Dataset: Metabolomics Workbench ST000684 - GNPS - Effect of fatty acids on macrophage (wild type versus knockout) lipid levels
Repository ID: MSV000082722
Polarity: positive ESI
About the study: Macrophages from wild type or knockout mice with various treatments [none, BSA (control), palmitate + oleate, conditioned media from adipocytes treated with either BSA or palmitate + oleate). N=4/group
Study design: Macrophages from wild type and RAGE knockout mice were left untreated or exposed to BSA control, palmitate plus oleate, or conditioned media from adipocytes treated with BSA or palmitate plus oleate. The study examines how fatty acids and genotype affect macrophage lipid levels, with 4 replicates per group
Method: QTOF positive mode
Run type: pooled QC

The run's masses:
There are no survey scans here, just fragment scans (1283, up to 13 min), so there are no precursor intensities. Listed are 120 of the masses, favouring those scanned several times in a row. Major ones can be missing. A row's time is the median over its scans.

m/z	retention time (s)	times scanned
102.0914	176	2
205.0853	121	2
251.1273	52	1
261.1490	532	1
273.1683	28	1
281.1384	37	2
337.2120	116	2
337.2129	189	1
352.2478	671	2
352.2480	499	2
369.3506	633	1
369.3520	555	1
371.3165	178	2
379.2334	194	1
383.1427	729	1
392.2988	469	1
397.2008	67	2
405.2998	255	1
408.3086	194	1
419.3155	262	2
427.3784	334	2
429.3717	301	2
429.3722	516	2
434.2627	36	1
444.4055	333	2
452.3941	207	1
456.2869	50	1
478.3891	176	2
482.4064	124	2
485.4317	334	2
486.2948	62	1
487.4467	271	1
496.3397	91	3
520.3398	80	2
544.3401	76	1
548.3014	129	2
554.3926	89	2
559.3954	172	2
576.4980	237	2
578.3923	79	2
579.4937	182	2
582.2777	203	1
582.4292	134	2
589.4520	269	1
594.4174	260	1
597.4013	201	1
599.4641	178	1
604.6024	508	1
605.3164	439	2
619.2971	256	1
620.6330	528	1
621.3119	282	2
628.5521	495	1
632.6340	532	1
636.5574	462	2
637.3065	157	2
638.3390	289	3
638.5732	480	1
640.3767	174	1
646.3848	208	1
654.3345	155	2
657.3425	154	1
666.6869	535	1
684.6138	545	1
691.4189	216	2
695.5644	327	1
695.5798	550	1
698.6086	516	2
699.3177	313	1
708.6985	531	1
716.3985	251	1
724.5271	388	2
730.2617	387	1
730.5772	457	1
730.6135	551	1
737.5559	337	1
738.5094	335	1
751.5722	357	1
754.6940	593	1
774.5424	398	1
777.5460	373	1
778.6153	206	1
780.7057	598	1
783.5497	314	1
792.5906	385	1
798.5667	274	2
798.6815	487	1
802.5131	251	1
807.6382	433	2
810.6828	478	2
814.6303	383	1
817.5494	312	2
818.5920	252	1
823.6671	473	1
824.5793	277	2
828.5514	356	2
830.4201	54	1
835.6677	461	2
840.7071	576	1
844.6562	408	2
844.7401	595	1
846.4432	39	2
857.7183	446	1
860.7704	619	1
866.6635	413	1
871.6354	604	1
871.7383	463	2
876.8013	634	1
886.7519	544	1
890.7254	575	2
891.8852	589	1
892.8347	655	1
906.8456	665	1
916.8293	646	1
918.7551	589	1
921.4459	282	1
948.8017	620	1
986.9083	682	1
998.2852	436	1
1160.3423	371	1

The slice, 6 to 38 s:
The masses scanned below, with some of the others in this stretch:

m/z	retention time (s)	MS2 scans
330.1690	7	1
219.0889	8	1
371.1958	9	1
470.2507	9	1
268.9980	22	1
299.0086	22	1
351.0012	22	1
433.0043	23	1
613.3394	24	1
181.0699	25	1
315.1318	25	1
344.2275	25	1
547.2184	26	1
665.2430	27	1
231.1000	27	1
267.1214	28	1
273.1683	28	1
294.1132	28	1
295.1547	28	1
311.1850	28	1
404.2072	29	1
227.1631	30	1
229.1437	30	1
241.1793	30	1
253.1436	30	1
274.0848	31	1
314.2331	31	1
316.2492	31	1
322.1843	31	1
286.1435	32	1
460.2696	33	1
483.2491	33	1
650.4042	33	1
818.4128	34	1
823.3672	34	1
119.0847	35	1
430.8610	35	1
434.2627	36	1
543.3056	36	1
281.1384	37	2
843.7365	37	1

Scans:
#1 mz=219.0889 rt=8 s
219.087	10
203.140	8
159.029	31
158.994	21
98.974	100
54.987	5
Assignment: Reads as metal adduct ion. Estimated probability 0.71.

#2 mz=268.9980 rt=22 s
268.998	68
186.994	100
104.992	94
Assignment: Reads as salt cluster ion (C6H9O6Na4+). Estimated probability 0.97.

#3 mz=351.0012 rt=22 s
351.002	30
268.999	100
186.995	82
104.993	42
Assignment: Reads as salt cluster ion (C8H12O8Na5+). Estimated probability 0.88.

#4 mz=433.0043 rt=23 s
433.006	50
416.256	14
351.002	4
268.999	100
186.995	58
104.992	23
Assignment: Reads as salt cluster ion (C10H15O10Na6+). Estimated probability 0.83.

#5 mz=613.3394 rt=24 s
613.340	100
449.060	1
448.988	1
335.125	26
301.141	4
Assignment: Tentatively HO-PEG13-OH, OCCOCCOCCOCCOCCOCCOCCOCCOCCOCCOCCOCCOCCO or a related isomer (C26H54O14, [M+Na]+). Another ion of the same compound would help confirm this. Estimated probability 0.58.

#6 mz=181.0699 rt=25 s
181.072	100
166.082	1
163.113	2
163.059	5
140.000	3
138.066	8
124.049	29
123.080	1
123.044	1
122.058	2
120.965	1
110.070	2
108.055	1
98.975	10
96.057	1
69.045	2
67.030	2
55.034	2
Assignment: Mass differences fit H2O to 163.059. Fragments with one fitting formula: 110.070 C5H8N3+, 69.045 C3H5N2+.

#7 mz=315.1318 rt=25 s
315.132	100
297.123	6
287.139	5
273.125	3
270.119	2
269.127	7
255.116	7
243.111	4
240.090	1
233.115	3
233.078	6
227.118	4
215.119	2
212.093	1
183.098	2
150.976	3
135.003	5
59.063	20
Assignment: Mass differences fit CH2O2 to 269.127.

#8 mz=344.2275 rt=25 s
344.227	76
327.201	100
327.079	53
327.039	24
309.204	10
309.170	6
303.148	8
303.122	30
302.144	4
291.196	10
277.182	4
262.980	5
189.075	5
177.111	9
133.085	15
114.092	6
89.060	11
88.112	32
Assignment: Mass differences fit NH3 to 327.201. Fragments with one fitting formula: 114.092 C6H12NO+, 89.060 C4H9O2+, 88.112 C5H14N+.

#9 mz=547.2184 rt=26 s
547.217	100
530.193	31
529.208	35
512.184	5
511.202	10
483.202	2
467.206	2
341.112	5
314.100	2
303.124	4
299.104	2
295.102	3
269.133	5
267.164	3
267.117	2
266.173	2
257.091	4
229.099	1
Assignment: Ion C29H31N4O7+, likely [M+H]+ of C29H30N4O7; structure open. Estimated probability 0.79.
Peaks:
257.091: C14H13N2O3+
295.102: C12H15N4O5+
303.124: C18H15N4O+
341.112: C18H17N2O5+
483.202: C28H27N4O4+ (CH2O2 + H2O lost)
529.208: C29H29N4O6+ (H2O lost)
530.193: C29H28N3O7+ (NH3 lost)
547.217: C29H31N4O7+ (precursor)

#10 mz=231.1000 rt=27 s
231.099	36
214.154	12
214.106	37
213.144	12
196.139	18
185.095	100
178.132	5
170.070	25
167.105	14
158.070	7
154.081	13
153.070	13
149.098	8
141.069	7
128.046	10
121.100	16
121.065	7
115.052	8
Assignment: Tentative composition C14H15O3+. The call may need more than this one scan.

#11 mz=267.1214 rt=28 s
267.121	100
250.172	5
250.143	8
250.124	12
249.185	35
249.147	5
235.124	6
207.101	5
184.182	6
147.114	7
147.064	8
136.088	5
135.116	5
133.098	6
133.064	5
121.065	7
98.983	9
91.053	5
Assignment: Mass differences fit C2H4O2 to 207.101. Fragments with one fitting formula: 135.116 C10H15+, 121.065 C8H9O+.

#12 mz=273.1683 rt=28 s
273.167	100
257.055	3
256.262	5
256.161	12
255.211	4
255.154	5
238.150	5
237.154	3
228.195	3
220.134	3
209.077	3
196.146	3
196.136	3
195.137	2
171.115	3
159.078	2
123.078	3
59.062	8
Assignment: No confident match or formula.

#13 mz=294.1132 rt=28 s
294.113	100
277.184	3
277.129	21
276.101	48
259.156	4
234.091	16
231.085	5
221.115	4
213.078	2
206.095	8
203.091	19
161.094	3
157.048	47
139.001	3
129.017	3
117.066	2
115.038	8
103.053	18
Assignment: Likely oxaprozin, O=C(O)CCc1nc(-c2ccccc2)c(-c2ccccc2)o1 (C18H15NO3, [M+H]+). This scan alone may not settle the call. Estimated probability 0.84.
Ranked candidates for C18H15NO3 [M+H]+:
oxaprozin, O=C(O)CCc1nc(-c2ccccc2)c(-c2ccccc2)o1, p=0.84
none of these, p=0.16
Peaks:
103.053: C8H7+ (C10H9NO3 lost)
115.038: C5H7O3+ (C13H9N lost)
206.095: C15H12N+ (C3H4O3 lost)
234.091: C16H12NO+ (*Cc1nc(-c2ccccc2)c(-c2ccccc2)o1)
276.101: C18H14NO2+ (H2O lost)
294.113: C18H16NO3+ (precursor)

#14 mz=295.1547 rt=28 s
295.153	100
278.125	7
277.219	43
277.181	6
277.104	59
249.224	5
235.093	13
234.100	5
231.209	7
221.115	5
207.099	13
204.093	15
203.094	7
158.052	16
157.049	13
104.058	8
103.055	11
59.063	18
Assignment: Fragments with one fitting formula: 103.055 C8H7+.

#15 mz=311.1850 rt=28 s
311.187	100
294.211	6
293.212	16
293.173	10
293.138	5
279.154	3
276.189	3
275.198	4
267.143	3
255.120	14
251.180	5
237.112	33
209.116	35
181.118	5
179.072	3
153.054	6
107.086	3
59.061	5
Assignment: Tentative composition C17H27O5+. Estimated probability 0.66.
Peaks:
107.086: C8H11+
153.054: C8H9O3+ (C9H18O2 lost)
209.116: C12H17O3+ (C5H10O2 lost)
237.112: C13H17O4+ (C4H10O lost)
293.173: C17H25O4+ (H2O lost)
311.187: C17H27O5+ (precursor)

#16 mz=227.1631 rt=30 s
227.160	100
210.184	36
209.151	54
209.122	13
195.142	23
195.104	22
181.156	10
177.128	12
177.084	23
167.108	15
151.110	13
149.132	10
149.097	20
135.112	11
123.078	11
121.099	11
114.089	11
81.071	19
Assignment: Mass differences fit H2O to 209.151. Fragments with one fitting formula: 149.132 C11H17+.

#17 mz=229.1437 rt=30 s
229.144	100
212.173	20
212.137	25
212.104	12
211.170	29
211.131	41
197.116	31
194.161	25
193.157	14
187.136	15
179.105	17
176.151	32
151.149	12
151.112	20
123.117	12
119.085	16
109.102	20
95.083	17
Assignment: Tentative composition C12H21O4+. This scan alone may not settle the call.

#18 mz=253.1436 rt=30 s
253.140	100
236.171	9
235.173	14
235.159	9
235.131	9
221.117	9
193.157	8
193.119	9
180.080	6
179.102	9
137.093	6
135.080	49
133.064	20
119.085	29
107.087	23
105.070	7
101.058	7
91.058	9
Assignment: Mass differences fit CH4O to 221.117. Fragments with one fitting formula: 119.085 C9H11+, 105.070 C8H9+.

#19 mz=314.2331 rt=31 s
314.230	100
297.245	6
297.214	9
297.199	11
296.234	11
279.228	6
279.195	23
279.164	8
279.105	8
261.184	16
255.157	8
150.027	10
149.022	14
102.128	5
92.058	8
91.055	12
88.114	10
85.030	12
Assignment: Level 3: CAR 10:1 | C17H31NO4 | [M+H]+. Double-bond position and branching are not determined.
Peaks:
91.055: C7H7+
102.128: C6H16N+
255.157: C14H23O4+ (C3H9N lost)
261.184: C17H25O2+ (2 H2O + NH3 lost)
279.195: C17H27O3+ (H2O + NH3 lost)
314.230: C17H32NO4+ (precursor)

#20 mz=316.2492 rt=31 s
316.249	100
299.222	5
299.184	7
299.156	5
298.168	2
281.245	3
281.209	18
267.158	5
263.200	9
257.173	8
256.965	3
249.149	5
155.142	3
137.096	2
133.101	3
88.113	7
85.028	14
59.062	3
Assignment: Tentative composition C17H34NO4+.

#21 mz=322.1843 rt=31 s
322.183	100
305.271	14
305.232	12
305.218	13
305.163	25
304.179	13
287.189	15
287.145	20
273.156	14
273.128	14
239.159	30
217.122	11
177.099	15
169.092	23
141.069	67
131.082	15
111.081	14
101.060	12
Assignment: Fragments with one fitting formula: 111.081 C7H11O+, 101.060 C5H9O2+.

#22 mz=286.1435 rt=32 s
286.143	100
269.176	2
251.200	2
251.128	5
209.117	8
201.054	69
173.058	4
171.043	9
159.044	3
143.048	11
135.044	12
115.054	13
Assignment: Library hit: Piperine; C17H19NO3; [M+H]+; O=C(C=CC=Cc1ccc2c(c1)OCO2)N1CCCCC1. Isomers are not excluded.
Peaks:
115.054: C9H7+ (C8H13NO3 lost)
135.044: C8H7O2+ (C9H13NO lost)
159.044: C10H7O2+ (C7H13NO lost)
171.043: C11H7O2+ (C6H13NO lost)
201.054: C12H9O3+ (*C(=O)C=CC=Cc1ccc2c(c1)OCO2)
286.143: C17H20NO3+ (precursor)

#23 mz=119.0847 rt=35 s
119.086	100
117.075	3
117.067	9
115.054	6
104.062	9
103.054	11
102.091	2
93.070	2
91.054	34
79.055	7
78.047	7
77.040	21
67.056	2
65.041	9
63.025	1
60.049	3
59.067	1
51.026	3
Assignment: Ion formula C9H11+; adduct and structure open. Estimated probability 1.00. Class: Benzene and substituted derivatives.
Peaks:
78.047: C6H6+•
79.055: C6H7+ (C3H4 lost)
91.054: C7H7+ (C2H4 lost)
93.070: C7H9+ (C2H2 lost)
103.054: C8H7+ (CH4 lost)
104.062: C8H8+•
119.086: C9H11+ (precursor)

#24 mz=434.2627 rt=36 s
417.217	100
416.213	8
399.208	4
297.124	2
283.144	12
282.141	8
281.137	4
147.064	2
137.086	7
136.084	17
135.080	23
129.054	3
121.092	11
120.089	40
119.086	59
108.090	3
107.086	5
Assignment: Fragments with one fitting formula: 135.080 C9H11O+, 119.086 C9H11+, 107.086 C8H11+.

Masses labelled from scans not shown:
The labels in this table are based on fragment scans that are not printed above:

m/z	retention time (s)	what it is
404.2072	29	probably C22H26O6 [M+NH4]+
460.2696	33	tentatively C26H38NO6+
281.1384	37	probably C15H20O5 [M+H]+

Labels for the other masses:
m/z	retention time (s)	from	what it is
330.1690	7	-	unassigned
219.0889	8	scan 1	probably a metal adduct ion
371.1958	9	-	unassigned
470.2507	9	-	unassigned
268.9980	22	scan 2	probably a salt cluster ion
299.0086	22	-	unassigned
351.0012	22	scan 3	probably a salt cluster ion
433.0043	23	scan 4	probably a salt cluster ion
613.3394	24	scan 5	tentatively HO-PEG13-OH or an isomer, C26H54O14 [M+Na]+, usually a lab contaminant
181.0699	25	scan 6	unassigned
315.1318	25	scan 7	unassigned
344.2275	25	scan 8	unassigned
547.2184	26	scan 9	probably C29H30N4O7 [M+H]+
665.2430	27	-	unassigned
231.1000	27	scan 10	tentatively C14H15O3+
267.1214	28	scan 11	unassigned
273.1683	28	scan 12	unassigned
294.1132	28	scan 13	likely oxaprozin, C18H15NO3 [M+H]+
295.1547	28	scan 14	unassigned
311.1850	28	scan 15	tentatively C17H27O5+
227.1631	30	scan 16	unassigned
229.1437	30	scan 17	tentatively C12H21O4+
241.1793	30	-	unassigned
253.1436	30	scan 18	unassigned
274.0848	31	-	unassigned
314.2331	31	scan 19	CAR 10:1, C17H31NO4 [M+H]+
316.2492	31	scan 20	tentatively C17H34NO4+
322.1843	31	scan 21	unassigned
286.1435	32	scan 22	putatively Piperine, C17H19NO3 [M+H]+
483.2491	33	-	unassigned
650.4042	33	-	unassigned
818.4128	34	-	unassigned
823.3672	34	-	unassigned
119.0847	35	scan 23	C9H11+
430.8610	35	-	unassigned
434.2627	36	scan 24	unassigned
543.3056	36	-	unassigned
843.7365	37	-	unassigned